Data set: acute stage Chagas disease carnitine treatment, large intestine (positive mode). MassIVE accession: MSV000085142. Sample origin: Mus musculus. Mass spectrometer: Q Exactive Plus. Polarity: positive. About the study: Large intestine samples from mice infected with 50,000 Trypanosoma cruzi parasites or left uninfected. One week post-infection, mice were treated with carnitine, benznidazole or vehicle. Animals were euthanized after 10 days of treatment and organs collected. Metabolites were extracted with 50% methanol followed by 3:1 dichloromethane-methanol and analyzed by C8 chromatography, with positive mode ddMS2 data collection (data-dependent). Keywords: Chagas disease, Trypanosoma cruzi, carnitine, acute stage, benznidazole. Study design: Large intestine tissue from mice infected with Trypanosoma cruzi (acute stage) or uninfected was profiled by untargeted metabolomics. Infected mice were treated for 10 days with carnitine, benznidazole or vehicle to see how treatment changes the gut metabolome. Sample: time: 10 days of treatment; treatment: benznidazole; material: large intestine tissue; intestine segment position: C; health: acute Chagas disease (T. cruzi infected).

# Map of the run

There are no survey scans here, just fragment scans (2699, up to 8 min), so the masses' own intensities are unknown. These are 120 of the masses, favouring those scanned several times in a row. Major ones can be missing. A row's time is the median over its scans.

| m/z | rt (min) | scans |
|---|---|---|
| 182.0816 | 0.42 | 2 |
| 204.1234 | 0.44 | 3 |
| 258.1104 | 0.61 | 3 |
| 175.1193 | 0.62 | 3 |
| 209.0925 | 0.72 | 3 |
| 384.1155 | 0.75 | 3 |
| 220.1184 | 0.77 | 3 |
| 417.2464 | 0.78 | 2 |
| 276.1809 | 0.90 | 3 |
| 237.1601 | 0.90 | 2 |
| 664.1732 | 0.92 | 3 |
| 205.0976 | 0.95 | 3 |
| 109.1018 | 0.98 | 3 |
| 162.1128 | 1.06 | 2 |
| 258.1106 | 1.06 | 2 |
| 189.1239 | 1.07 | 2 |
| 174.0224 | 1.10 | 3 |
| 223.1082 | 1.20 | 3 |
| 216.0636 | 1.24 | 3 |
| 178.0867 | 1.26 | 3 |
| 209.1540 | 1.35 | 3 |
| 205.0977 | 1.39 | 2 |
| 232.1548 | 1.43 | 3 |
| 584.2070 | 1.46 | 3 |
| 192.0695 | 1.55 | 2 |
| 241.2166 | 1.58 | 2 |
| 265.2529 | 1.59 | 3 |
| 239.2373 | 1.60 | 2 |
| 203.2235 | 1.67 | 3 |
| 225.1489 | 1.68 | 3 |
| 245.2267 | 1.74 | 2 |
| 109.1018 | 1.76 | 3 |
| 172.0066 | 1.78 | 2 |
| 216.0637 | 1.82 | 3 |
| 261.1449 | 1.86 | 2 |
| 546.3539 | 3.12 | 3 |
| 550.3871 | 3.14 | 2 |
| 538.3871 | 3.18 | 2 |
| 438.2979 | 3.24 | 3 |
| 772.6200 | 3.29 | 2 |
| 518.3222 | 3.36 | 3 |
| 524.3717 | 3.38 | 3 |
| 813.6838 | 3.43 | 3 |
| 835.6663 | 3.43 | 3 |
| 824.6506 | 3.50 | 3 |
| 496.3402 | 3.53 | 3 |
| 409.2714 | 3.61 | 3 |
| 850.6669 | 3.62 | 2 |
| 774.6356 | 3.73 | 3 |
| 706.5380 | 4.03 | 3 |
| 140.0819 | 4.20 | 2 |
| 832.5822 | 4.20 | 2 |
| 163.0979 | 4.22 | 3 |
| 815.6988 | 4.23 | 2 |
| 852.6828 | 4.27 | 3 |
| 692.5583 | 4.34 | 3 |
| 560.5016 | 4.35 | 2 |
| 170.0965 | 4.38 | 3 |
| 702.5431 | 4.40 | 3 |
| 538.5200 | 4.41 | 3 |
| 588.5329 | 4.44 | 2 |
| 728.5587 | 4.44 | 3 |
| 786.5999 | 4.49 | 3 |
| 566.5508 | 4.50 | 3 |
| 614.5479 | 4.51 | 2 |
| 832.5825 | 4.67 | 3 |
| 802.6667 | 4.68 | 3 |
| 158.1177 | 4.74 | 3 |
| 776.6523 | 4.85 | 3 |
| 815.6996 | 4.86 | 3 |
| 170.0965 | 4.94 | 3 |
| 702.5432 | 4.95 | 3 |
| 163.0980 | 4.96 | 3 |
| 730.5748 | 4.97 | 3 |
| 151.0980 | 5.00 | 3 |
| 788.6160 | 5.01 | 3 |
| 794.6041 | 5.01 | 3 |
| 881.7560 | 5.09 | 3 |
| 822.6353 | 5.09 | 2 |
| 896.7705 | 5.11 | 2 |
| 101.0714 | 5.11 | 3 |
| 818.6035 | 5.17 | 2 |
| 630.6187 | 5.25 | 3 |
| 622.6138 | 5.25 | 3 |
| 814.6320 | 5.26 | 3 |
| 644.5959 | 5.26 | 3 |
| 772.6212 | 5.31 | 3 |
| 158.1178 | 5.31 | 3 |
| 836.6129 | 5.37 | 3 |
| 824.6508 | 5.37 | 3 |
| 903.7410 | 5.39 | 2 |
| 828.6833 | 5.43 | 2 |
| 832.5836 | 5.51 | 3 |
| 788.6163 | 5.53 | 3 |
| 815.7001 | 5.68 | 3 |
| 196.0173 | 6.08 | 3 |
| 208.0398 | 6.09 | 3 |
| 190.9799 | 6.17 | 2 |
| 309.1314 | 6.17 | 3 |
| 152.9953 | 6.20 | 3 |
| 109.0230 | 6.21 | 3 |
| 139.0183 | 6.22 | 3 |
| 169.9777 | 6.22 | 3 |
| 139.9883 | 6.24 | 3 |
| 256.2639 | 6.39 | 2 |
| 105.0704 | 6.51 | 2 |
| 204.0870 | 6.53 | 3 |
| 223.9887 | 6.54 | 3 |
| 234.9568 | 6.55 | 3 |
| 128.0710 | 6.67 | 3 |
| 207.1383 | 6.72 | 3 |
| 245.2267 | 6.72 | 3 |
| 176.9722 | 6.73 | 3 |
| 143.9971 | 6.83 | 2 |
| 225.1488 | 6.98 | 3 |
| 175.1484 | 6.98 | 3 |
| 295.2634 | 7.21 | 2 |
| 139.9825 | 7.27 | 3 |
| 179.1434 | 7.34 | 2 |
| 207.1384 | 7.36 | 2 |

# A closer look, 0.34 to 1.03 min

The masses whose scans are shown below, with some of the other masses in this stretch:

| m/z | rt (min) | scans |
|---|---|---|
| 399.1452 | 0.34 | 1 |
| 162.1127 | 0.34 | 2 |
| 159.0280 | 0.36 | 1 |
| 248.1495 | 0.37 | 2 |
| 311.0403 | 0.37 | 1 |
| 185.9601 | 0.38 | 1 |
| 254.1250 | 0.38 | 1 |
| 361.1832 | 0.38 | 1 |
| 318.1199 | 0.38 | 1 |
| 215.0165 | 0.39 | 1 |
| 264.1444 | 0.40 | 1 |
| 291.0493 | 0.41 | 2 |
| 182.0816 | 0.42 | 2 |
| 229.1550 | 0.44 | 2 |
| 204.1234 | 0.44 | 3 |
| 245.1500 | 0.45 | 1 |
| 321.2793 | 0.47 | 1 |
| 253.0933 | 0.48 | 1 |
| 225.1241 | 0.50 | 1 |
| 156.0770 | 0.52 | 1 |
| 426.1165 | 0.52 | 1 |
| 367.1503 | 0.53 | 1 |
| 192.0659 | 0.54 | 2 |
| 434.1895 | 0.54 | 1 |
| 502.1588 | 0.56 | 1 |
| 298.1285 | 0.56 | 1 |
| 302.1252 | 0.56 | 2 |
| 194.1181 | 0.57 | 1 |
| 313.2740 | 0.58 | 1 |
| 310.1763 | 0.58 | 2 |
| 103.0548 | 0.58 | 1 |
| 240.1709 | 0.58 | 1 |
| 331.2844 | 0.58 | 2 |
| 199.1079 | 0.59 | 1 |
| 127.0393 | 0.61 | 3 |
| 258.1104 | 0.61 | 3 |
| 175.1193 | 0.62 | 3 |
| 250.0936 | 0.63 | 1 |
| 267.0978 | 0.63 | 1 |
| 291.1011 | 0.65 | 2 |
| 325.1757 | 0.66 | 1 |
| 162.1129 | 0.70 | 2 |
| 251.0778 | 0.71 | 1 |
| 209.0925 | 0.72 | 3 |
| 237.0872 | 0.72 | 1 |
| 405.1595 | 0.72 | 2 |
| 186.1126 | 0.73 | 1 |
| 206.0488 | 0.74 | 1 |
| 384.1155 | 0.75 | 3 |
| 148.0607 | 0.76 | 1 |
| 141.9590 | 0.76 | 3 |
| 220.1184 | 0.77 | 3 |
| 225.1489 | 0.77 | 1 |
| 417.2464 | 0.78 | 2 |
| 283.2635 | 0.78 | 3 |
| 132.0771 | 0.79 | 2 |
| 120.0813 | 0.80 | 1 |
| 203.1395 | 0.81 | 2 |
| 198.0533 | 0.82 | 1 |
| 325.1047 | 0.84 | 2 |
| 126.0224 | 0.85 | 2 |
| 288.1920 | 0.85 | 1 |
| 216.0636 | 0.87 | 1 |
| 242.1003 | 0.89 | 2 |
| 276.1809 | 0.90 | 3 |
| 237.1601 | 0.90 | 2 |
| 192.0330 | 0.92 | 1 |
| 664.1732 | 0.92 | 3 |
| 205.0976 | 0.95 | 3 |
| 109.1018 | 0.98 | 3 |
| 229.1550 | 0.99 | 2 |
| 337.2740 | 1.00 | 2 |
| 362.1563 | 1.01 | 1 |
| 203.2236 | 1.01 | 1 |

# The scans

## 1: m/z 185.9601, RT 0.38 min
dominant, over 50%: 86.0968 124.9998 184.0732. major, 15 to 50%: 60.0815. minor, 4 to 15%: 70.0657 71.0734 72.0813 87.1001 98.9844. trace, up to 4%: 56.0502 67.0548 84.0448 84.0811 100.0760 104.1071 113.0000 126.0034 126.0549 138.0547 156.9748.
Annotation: No annotation.

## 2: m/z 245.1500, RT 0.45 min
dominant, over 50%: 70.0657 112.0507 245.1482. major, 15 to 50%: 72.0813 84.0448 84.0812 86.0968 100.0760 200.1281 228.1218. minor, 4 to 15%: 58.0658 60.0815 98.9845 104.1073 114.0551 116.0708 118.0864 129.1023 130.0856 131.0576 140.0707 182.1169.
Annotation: Neutral losses: CH3NO to 200.1281. Small ions: 118.0864 C5H12NO2+, 116.0708 C5H10NO2+, 114.0551 C5H8NO2+, 104.1073 C5H14NO+, 100.0760 C5H10NO+, 86.0968 C5H12N+, 84.0812 C5H10N+, 84.0448 C4H6NO+, 72.0813 C4H10N+, 70.0657 C4H8N+, 60.0815 C3H10N+, 58.0658 C3H8N+. Possible markers: 86.0968 (leucine or isoleucine immonium), 84.0812 (lysine or pipecolate immonium), 84.0448 (glutamate or glutamine fragment).

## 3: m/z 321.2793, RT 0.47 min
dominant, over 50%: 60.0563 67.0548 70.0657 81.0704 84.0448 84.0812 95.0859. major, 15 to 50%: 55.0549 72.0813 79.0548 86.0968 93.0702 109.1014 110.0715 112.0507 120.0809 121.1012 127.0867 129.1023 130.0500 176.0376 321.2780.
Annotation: Small ions: 121.1012 C9H13+, 120.0809 C8H10N+, 112.0507 C4H6N3O+, 110.0715 C5H8N3+, 109.1014 C8H13+, 95.0859 C7H11+, 93.0702 C7H9+, 86.0968 C5H12N+, 84.0812 C5H10N+, 84.0448 C4H6NO+, 81.0704 C6H9+, 79.0548 C6H7+, 72.0813 C4H10N+, 70.0657 C4H8N+, 67.0548 C5H7+, 55.0549 C4H7+. Possible markers: 120.0809 (phenylalanine immonium), 110.0715 (histidine immonium), 86.0968 (leucine or isoleucine immonium).

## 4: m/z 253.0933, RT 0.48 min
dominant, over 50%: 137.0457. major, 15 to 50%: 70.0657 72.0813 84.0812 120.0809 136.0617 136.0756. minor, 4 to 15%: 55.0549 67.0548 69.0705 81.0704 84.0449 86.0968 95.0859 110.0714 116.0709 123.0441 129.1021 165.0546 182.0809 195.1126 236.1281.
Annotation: [M+H]+ of C10H12N4O4; a weak lead is Deoxyinosine, O=c1[nH]cnc2c1ncn2C1CC(O)C(CO)O1 or something close to it. Estimated probability 0.64.
Ranked candidates for C10H12N4O4 [M+H]+:
  Deoxyinosine, O=c1[nH]cnc2c1ncn2C1CC(O)C(CO)O1: 13%
  other: 87%
Peak formulas, by exact mass:
  55.0549 = C4H7+
  67.0548 = C5H7+
  69.0705 = C5H9+
  70.0657 = C4H8N+
  72.0813 = C4H10N+
  81.0704 = C6H9+
  84.0449 = C4H6NO+
  84.0812 = C5H10N+
  95.0859 = C7H11+
  110.0714 = C5H8N3+
  116.0709 = C5H10NO2+
  120.0809 = C8H10N+
  123.0441 = C7H7O2+
  136.0617 = C4H10NO4+
  136.0756 = C8H10NO+
  137.0457 = C5H5N4O+
  182.0809 = C9H12NO3+

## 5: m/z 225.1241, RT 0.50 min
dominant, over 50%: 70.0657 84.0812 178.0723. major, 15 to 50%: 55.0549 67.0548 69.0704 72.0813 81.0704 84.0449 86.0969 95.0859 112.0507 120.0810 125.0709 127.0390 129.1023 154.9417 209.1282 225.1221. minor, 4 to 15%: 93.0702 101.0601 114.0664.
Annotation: Best ion formula, uncertain: C11H17N2O3+. This scan alone may not settle the call. Estimated probability 0.79.
Peak formulas, by exact mass:
  55.0549 = C4H7+
  67.0548 = C5H7+
  69.0704 = C5H9+
  70.0657 = C4H8N+
  72.0813 = C4H10N+
  81.0704 = C6H9+
  84.0449 = C4H6NO+
  84.0812 = C5H10N+
  86.0969 = C5H12N+
  93.0702 = C7H9+
  95.0859 = C7H11+
  101.0601 = C5H9O2+
  120.0810 = C8H10N+
  125.0709 = C6H9N2O+
  127.0390 = C6H7O3+
  129.1023 = C6H13N2O+
  225.1221 = precursor

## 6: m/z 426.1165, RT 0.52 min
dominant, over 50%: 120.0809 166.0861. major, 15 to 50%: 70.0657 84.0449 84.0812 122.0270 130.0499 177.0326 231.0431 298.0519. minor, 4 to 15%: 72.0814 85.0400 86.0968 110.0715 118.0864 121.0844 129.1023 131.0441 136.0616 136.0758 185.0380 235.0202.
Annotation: Small ions: 130.0499 C5H8NO3+, 120.0809 C8H10N+, 118.0864 C5H12NO2+, 110.0715 C5H8N3+, 86.0968 C5H12N+, 85.0400 C3H5N2O+, 84.0812 C5H10N+, 84.0449 C4H6NO+, 72.0814 C4H10N+, 70.0657 C4H8N+. Possible markers: 120.0809 (phenylalanine immonium), 84.0812 (lysine or pipecolate immonium), 84.0449 (glutamate or glutamine fragment).

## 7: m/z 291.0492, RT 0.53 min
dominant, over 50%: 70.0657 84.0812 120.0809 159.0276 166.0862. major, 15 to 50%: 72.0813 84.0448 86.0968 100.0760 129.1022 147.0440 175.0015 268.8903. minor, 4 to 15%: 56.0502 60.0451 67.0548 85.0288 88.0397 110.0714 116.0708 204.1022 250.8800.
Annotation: Comes out with scan 4, and the two masses fit one molecule, C10H12N4O4, as [M+H]+ there and [M+K]+ here. [M+K]+ of C10H12N4O4; a weak lead is Deoxyinosine, O=c1[nH]cnc2c1ncn2C1CC(O)C(CO)O1 or something close to it. Another ion of the same compound would help confirm this. Estimated probability 0.58.
Peak formulas, by exact mass:
  56.0502 = C3H6N+
  60.0451 = C2H6NO+
  67.0548 = C5H7+
  70.0657 = C4H8N+
  72.0813 = C4H10N+
  84.0448 = C4H6NO+
  84.0812 = C5H10N+
  85.0288 = C4H5O2+
  88.0397 = C3H6NO2+
  100.0760 = C5H10NO+
  110.0714 = C5H8N3+
  116.0708 = C5H10NO2+
  120.0809 = C8H10N+
  166.0862 = C9H12NO2+
  175.0015 = C5H4KN4O+

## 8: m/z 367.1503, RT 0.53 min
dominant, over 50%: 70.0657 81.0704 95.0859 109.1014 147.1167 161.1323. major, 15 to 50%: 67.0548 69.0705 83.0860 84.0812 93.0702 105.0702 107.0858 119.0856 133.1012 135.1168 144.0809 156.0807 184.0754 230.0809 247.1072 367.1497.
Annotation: Best ion formula, uncertain: C17H23N2O7+. This scan alone may not settle the call. Estimated probability 0.80.
Peak formulas, by exact mass:
  67.0548 = C5H7+
  69.0705 = C5H9+
  70.0657 = C4H8N+
  81.0704 = C6H9+
  83.0860 = C6H11+
  84.0812 = C5H10N+
  93.0702 = C7H9+
  95.0859 = C7H11+
  105.0702 = C8H9+
  107.0858 = C8H11+
  109.1014 = C8H13+
  119.0856 = C9H11+
  133.1012 = C10H13+
  135.1168 = C10H15+
  144.0809 = C10H10N+
  147.1167 = C11H15+
  156.0807 = C11H10N+
  161.1323 = C12H17+
  184.0754 = C12H10NO+
  230.0809 = C13H12NO3+
  247.1072 = C13H15N2O3+
  367.1497 = precursor

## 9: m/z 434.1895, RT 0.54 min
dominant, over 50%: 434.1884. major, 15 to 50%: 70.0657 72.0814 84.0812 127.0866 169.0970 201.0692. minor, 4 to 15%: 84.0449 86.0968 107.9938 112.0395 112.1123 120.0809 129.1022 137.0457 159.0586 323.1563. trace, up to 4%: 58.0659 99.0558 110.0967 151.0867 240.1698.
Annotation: Likely formula C17H31N5O4S2 ([M+H]+, ion C17H32N5O4S2+). This scan alone may not settle the call. Estimated probability 0.80.
Peak formulas, by exact mass:
  58.0659 = C3H8N+
  70.0657 = C4H8N+
  72.0814 = C4H10N+
  84.0449 = C4H6NO+
  84.0812 = C5H10N+
  86.0968 = C5H12N+
  99.0558 = C4H7N2O+
  107.9938 = C2H6NS2+
  110.0967 = C7H12N+
  112.0395 = C5H6NO2+
  112.1123 = C7H14N+
  120.0809 = C8H10N+
  127.0866 = C6H11N2O+
  129.1022 = C6H13N2O+
  151.0867 = C8H11N2O+
  159.0586 = C6H11N2OS+
  169.0970 = C8H13N2O2+
  201.0692 = C8H13N2O2S+
  323.1563 = C12H27N4O2S2+
  434.1884 = precursor

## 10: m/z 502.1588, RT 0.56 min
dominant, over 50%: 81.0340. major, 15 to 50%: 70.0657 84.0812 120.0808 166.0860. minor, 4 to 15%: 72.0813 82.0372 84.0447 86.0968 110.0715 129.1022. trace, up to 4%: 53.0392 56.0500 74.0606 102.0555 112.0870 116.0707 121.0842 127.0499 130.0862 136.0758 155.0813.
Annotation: Small ions: 120.0808 C8H10N+, 110.0715 C5H8N3+, 86.0968 C5H12N+, 84.0812 C5H10N+, 84.0447 C4H6NO+, 81.0340 C5H5O+, 72.0813 C4H10N+, 70.0657 C4H8N+. Possible markers: 120.0808 (phenylalanine immonium), 84.0812 (lysine or pipecolate immonium), 70.0657 (proline immonium). Formula candidates: C20H29N3O10P+, score 0.09.

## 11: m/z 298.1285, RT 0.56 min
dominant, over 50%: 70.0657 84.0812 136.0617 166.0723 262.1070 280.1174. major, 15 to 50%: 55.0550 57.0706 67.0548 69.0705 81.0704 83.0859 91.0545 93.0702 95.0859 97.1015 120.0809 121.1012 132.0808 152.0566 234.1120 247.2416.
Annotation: Ion formula C14H20NO6+; adduct and structure open. This scan alone may not settle the call. Estimated probability 0.93.
Peak formulas, by exact mass:
  55.0550 = C4H7+
  57.0706 = C4H9+
  67.0548 = C5H7+
  69.0705 = C5H9+
  70.0657 = C4H8N+
  81.0704 = C6H9+
  83.0859 = C6H11+
  84.0812 = C5H10N+
  91.0545 = C7H7+
  93.0702 = C7H9+
  95.0859 = C7H11+
  97.1015 = C7H13+
  120.0809 = C8H10N+
  121.1012 = C9H13+
  132.0808 = C9H10N+
  136.0617 = C4H10NO4+
  152.0566 = C4H10NO5+
  166.0723 = C5H12NO5+
  234.1120 = C13H16NO3+
  262.1070 = C14H16NO4+
  280.1174 = C14H18NO5+

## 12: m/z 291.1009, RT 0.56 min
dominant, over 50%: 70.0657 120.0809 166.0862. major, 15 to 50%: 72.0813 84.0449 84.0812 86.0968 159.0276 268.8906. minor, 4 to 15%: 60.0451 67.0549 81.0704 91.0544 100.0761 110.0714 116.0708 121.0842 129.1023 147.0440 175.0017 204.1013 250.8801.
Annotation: Small ions: 120.0809 C8H10N+, 116.0708 C5H10NO2+, 110.0714 C5H8N3+, 100.0761 C5H10NO+, 91.0544 C7H7+, 86.0968 C5H12N+, 84.0812 C5H10N+, 84.0449 C4H6NO+, 81.0704 C6H9+, 72.0813 C4H10N+, 70.0657 C4H8N+, 67.0549 C5H7+, 60.0451 C2H6NO+. Possible markers: 120.0809 (phenylalanine immonium), 86.0968 (leucine or isoleucine immonium), 84.0812 (lysine or pipecolate immonium).

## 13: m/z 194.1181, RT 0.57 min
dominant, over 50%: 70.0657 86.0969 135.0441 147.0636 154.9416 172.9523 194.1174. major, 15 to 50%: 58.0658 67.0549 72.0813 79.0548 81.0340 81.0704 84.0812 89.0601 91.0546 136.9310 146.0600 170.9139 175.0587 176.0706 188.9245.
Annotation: Best ion formula, uncertain: C11H16NO2+. Estimated probability 0.81.
Peak formulas, by exact mass:
  58.0658 = C3H8N+
  67.0549 = C5H7+
  70.0657 = C4H8N+
  72.0813 = C4H10N+
  79.0548 = C6H7+
  81.0340 = C5H5O+
  81.0704 = C6H9+
  84.0812 = C5H10N+
  86.0969 = C5H12N+
  91.0546 = C7H7+
  135.0441 = C8H7O2+
  146.0600 = C9H8NO+
  194.1174 = precursor

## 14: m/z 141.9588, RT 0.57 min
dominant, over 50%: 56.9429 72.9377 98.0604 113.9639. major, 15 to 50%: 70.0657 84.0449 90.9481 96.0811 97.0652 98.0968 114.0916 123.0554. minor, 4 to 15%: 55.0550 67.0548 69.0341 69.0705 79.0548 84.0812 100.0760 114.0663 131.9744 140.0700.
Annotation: Probably not a sample metabolite as such: iron adduct ion, FeC3H4NO2+. This scan alone may not settle the call. Estimated probability 0.95.

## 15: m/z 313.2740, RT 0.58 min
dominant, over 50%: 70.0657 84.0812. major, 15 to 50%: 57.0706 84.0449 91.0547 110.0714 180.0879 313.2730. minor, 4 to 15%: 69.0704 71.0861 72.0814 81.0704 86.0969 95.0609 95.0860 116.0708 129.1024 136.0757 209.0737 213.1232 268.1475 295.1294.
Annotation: Small ions: 110.0714 C5H8N3+, 95.0860 C7H11+, 95.0609 C5H7N2+, 91.0547 C7H7+, 86.0969 C5H12N+, 84.0812 C5H10N+, 84.0449 C4H6NO+, 81.0704 C6H9+, 72.0814 C4H10N+, 71.0861 C5H11+, 70.0657 C4H8N+, 69.0704 C5H9+, 57.0706 C4H9+. Possible markers: 110.0714 (histidine immonium), 91.0547 (benzyl or tropylium), 84.0812 (lysine or pipecolate immonium).

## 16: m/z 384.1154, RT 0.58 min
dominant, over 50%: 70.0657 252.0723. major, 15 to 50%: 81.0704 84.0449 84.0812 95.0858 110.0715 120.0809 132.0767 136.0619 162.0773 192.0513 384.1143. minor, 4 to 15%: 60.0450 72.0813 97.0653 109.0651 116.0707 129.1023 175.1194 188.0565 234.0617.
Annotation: [M+H]+ of C14H17N5O8, probably S-N6-succinyladenosine, O=C(O)CC(Nc1ncnc2c1ncn2C1OC(CO)C(O)C1O)C(=O)O. Estimated probability 0.85.
Ranked candidates for C14H17N5O8 [M+H]+:
  S-N6-succinyladenosine, O=C(O)CC(Nc1ncnc2c1ncn2C1OC(CO)C(O)C1O)C(=O)O: 85%
  other: 15%
Peak formulas, by exact mass:
  60.0450 = C2H6NO+
  70.0657 = C4H8N+
  72.0813 = C4H10N+
  81.0704 = C6H9+
  84.0449 = C4H6NO+
  84.0812 = C5H10N+
  95.0858 = C7H11+
  97.0653 = C6H9O+
  109.0651 = C7H9O+
  110.0715 = C5H8N3+
  116.0707 = C5H10NO2+
  120.0809 = C8H10N+
  129.1023 = C6H13N2O+
  132.0767 = C4H10N3O2+
  136.0619 = C5H6N5+ protonated adenine
  384.1143 = precursor

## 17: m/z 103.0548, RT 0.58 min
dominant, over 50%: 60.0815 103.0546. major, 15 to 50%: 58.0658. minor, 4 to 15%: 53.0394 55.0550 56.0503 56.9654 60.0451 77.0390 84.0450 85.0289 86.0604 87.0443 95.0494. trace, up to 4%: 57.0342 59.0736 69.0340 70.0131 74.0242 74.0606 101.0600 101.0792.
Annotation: Best ion formula, uncertain: C8H7+. May be an in-source fragment. Some main peaks are unassigned, so the spectrum may be mixed.

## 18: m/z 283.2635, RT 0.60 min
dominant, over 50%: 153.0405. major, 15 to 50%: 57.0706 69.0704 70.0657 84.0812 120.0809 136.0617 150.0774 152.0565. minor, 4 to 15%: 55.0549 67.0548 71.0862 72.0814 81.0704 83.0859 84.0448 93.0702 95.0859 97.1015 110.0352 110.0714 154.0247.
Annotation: Small ions: 97.1015 C7H13+, 95.0859 C7H11+, 83.0859 C6H11+, 81.0704 C6H9+, 72.0814 C4H10N+, 71.0862 C5H11+, 70.0657 C4H8N+, 69.0704 C5H9+, 67.0548 C5H7+, 57.0706 C4H9+, 55.0549 C4H7+. Possible markers: 70.0657 (proline immonium).

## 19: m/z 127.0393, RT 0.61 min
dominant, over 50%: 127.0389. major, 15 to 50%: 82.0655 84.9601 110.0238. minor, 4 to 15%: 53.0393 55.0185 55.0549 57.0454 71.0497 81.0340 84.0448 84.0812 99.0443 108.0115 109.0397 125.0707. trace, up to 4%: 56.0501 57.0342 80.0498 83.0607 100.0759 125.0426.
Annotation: Neutral losses: CO to 99.0443, CH2O2 to 81.0340, C2H2O3 to 53.0393. Small ions: 99.0443 C5H7O2+, 81.0340 C5H5O+, 71.0497 C4H7O+, 57.0454 C2H5N2+, 57.0342 C3H5O+, 55.0549 C4H7+, 55.0185 C3H3O+, 53.0393 C4H5+.

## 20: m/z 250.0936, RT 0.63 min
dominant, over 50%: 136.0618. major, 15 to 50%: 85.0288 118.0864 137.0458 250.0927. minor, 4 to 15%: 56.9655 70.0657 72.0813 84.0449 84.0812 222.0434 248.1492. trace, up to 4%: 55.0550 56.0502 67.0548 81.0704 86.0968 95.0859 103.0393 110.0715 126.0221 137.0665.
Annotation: Best ion formula, uncertain: C9H16NO7+. May be an in-source fragment.

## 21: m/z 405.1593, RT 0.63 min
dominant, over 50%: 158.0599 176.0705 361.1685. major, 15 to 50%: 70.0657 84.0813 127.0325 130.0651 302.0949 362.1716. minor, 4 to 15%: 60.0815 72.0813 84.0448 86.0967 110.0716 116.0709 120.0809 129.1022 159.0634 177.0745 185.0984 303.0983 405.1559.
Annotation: Formula candidates: C19H25N4O4S+, score 0.52. If right, neutral C19H24N4O4S, [M+H]+. Assuming C19H25N4O4S+: fragment formulas: 361.1685 C18H25N4O2S+, 302.0949 C15H16N3O2S+, 176.0705 C10H10NO2+, 158.0599 C10H8NO+, 130.0651 C9H8N+, 129.1022 C6H13N2O+, 127.0325 C5H7N2S+, 120.0809 C8H10N+, 116.0709 C5H10NO2+, 110.0716 C5H8N3+, 86.0967 C5H12N+, 84.0813 C5H10N+, 84.0448 C4H6NO+, 72.0813 C4H10N+, 70.0657 C4H8N+, 60.0815 C3H10N+.

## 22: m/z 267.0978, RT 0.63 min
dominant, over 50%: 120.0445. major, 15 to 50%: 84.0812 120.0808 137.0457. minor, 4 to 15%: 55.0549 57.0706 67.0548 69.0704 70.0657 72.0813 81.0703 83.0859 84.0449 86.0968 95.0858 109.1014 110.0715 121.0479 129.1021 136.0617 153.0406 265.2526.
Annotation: [M+H]+ of C12H14N2O5, probably Aminobenzoyl-glutamate, Nc1ccc(C(=O)NC(CCC(=O)O)C(=O)O)cc1. Estimated probability 0.73.
Ranked candidates for C12H14N2O5 [M+H]+:
  Aminobenzoyl-glutamate, Nc1ccc(C(=O)NC(CCC(=O)O)C(=O)O)cc1: 73%
  other: 27%
Peak formulas, by exact mass:
  55.0549 = C4H7+
  57.0706 = C4H9+
  67.0548 = C5H7+
  69.0704 = C5H9+
  70.0657 = C4H8N+
  72.0813 = C4H10N+
  81.0703 = C6H9+
  83.0859 = C6H11+
  84.0449 = C4H6NO+
  84.0812 = C5H10N+
  95.0858 = C7H11+
  109.1014 = C8H13+
  120.0445 = C7H6NO+ from *C(=O)c1ccc(N)cc1
  120.0808 = C8H10N+
  136.0617 = C4H10NO4+
  137.0457 = C4H9O5+

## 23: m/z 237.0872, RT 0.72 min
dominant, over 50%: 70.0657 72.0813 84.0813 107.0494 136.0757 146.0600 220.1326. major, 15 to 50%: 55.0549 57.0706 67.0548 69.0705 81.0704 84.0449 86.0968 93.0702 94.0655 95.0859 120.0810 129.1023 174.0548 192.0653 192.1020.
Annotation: Ion formula C11H13N2O4+; adduct and structure open. Estimated probability 0.94.
Peak formulas, by exact mass:
  55.0549 = C4H7+
  57.0706 = C4H9+
  67.0548 = C5H7+
  69.0705 = C5H9+
  70.0657 = C4H8N+
  81.0704 = C6H9+
  84.0449 = C4H6NO+
  84.0813 = C5H10N+
  93.0702 = C7H9+
  94.0655 = C6H8N+
  95.0859 = C7H11+
  107.0494 = C7H7O+
  120.0810 = C8H10N+
  136.0757 = C8H10NO+
  146.0600 = C9H8NO+
  174.0548 = C10H8NO2+
  192.0653 = C10H10NO3+

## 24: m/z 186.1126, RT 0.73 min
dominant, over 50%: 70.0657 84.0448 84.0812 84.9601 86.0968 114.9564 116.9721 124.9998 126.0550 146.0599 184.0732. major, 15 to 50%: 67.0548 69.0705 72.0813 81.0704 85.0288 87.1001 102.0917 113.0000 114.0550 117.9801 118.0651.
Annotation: Small ions: 114.0550 C5H8NO2+, 102.0917 C5H12NO+, 86.0968 C5H12N+, 85.0288 C4H5O2+, 84.0812 C5H10N+, 84.0448 C4H6NO+, 81.0704 C6H9+, 72.0813 C4H10N+, 70.0657 C4H8N+, 69.0705 C5H9+, 67.0548 C5H7+. Possible markers: 84.0812 (lysine or pipecolate immonium), 84.0448 (glutamate or glutamine fragment), 70.0657 (proline immonium).

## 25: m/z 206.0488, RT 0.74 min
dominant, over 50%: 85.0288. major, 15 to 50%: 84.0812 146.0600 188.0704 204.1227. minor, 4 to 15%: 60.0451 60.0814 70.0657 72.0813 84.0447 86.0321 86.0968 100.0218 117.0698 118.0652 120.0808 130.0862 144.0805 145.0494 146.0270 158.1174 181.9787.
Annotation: Best ion formula, uncertain: C7H12NO4S+. Estimated probability 0.55.
Ranked candidates for C7H11NO4S [M+H]+:
  O=C(O)CCC1NC(C(=O)O)CS1 (in silico): 17%
  other: 83%
Peak formulas, by exact mass:
  60.0451 = C2H6NO+
  60.0814 = C3H10N+
  70.0657 = C4H8N+
  72.0813 = C4H10N+
  84.0447 = C4H6NO+
  84.0812 = C5H10N+
  85.0288 = C4H5O2+
  86.0968 = C5H12N+
  100.0218 = C4H6NS+
  130.0862 = C6H12NO2+
  145.0494 = C6H9O4+
  146.0270 = C5H8NO2S+

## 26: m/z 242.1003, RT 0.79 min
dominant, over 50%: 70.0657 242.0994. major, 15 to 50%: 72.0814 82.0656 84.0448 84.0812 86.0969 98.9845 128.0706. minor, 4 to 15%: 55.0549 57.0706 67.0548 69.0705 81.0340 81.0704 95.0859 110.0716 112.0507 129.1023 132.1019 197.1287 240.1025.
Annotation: Likely formula C9H17NO5 ([M+Na]+, ion C9H17NNaO5+). Estimated probability 0.83.
Ranked candidates for C9H17NO5 [M+Na]+:
  pantothenic acid, CC(C)(CO)C(O)C(=O)NCCC(=O)O: 12%
  3-[(2,4-dihydroxy-4-methylpentanoyl)amino]propanoic acid, CC(C)(O)CC(O)C(=O)NCCC(=O)O: 5%
  other: 83%
Peak formulas, by exact mass:
  55.0549 = C4H7+
  57.0706 = C4H9+
  67.0548 = C5H7+
  69.0705 = C5H9+
  70.0657 = C4H8N+
  72.0814 = C4H10N+
  81.0340 = C5H5O+
  81.0704 = C6H9+
  82.0656 = C5H8N+
  84.0448 = C4H6NO+
  84.0812 = C5H10N+
  86.0969 = C5H12N+
  95.0859 = C7H11+
  128.0706 = C6H10NO2+
  132.1019 = C6H14NO2+
  242.0994 = precursor

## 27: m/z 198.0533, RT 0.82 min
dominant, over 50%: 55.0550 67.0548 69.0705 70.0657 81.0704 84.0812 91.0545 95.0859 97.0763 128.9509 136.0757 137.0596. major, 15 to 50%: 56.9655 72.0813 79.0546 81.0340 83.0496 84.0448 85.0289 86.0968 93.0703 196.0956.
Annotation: Best ion formula, uncertain: C10H9NNaO2+. Another ion of the same compound would help confirm this.

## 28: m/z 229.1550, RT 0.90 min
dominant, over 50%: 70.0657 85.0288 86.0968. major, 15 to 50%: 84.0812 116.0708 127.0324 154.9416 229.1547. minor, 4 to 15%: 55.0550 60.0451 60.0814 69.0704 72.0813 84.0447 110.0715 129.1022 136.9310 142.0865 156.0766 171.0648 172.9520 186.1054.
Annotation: Likely formula C11H20N2O3 ([M+H]+, ion C11H21N2O3+). Estimated probability 0.77.
Peak formulas, by exact mass:
  55.0550 = C4H7+
  60.0451 = C2H6NO+
  60.0814 = C3H10N+
  69.0704 = C5H9+
  70.0657 = C4H8N+
  72.0813 = C4H10N+
  84.0447 = C4H6NO+
  84.0812 = C5H10N+
  85.0288 = C4H5O2+
  86.0968 = C5H12N+
  116.0708 = C5H10NO2+
  129.1022 = C6H13N2O+
  142.0865 = C7H12NO2+
  229.1547 = precursor

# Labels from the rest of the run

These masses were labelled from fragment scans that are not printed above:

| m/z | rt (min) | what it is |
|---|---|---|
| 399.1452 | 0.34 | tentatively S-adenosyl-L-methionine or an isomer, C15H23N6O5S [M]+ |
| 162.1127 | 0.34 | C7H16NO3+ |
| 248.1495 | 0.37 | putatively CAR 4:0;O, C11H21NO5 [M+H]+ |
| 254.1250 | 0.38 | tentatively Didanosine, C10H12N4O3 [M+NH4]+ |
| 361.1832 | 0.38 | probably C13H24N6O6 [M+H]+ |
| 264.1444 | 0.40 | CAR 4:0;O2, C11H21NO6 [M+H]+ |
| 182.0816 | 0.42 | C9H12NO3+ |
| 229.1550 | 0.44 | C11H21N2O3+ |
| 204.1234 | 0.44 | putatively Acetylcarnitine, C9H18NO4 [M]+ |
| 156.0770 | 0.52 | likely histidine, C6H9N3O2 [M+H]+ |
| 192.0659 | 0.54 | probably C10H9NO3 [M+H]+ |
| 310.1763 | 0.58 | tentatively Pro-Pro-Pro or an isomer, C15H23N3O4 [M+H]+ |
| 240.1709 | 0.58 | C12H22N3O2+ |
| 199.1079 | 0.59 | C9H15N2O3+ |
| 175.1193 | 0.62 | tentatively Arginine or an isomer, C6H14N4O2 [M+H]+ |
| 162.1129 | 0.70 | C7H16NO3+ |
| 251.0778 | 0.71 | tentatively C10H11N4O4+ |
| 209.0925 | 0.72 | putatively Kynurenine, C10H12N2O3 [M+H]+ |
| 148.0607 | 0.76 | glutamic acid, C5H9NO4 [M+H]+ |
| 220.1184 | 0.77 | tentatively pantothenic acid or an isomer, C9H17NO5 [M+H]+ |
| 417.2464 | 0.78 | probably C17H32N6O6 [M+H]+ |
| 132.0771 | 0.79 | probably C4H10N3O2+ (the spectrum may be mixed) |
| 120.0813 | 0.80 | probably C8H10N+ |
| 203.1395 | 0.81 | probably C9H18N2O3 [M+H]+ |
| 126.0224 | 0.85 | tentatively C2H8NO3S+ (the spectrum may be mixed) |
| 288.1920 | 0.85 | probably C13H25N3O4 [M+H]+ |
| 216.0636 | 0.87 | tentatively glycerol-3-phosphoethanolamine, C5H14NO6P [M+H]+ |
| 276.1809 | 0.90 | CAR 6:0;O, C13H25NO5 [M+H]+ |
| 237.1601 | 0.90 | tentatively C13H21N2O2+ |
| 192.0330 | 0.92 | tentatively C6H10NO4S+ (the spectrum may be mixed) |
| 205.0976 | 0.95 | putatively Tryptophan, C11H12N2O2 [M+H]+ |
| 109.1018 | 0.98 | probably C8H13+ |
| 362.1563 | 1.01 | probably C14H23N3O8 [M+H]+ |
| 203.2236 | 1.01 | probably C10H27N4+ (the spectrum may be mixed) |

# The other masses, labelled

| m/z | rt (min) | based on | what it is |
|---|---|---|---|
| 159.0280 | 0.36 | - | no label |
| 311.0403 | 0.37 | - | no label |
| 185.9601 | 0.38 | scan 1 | no label |
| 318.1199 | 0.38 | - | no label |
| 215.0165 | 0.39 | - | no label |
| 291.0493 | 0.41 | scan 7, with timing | probably [M+K]+ of the molecule that gives 253.0933 (tentatively Deoxyinosine or an isomer) |
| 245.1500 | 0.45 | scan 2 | no label |
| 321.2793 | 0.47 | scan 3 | no label |
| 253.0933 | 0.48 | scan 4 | tentatively Deoxyinosine or an isomer, C10H12N4O4 [M+H]+ |
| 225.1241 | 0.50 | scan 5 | tentatively C11H17N2O3+ |
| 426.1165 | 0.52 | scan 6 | no label |
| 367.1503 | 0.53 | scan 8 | tentatively C17H23N2O7+ |
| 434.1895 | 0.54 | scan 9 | probably C17H31N5O4S2 [M+H]+ |
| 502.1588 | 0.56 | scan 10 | no label |
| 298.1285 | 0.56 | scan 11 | probably C14H20NO6+ |
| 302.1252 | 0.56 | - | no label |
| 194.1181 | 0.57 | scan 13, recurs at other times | tentatively C11H16NO2+ (perhaps background, or a peak's tail) |
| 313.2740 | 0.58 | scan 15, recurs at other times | no label (perhaps background, or a peak's tail) |
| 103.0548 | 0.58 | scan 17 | tentatively C8H7+ (the spectrum may be mixed) |
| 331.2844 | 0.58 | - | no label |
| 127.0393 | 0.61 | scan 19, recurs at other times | no label (perhaps background, or a peak's tail) |
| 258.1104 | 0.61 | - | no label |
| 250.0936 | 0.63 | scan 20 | tentatively C9H16NO7+ |
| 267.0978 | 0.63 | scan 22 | likely Aminobenzoyl-glutamate, C12H14N2O5 [M+H]+ |
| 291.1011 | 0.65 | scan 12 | no label |
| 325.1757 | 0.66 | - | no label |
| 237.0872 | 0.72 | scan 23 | C11H13N2O4+ |
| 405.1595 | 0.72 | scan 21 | no label |
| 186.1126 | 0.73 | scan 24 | no label |
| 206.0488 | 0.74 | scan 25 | tentatively C7H12NO4S+ |
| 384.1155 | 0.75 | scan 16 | likely S-N6-succinyladenosine, C14H17N5O8 [M+H]+ |
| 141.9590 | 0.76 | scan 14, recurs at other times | probably an iron adduct ion (perhaps background, or a peak's tail) |
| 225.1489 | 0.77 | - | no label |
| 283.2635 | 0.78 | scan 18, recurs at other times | no label (perhaps background, or a peak's tail) |
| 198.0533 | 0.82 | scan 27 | tentatively C10H9NNaO2+ |
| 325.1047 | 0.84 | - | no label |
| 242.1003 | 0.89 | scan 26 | probably C9H17NO5 [M+Na]+ |
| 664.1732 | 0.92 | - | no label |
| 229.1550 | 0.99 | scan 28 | probably C11H20N2O3 [M+H]+ |
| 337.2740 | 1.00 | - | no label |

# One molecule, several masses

- At 0.48 min, 2 masses probably come from one molecule, tentatively Deoxyinosine or an isomer (C10H12N4O4): 253.0933 [M+H]+ and 291.0493 [M+K]+.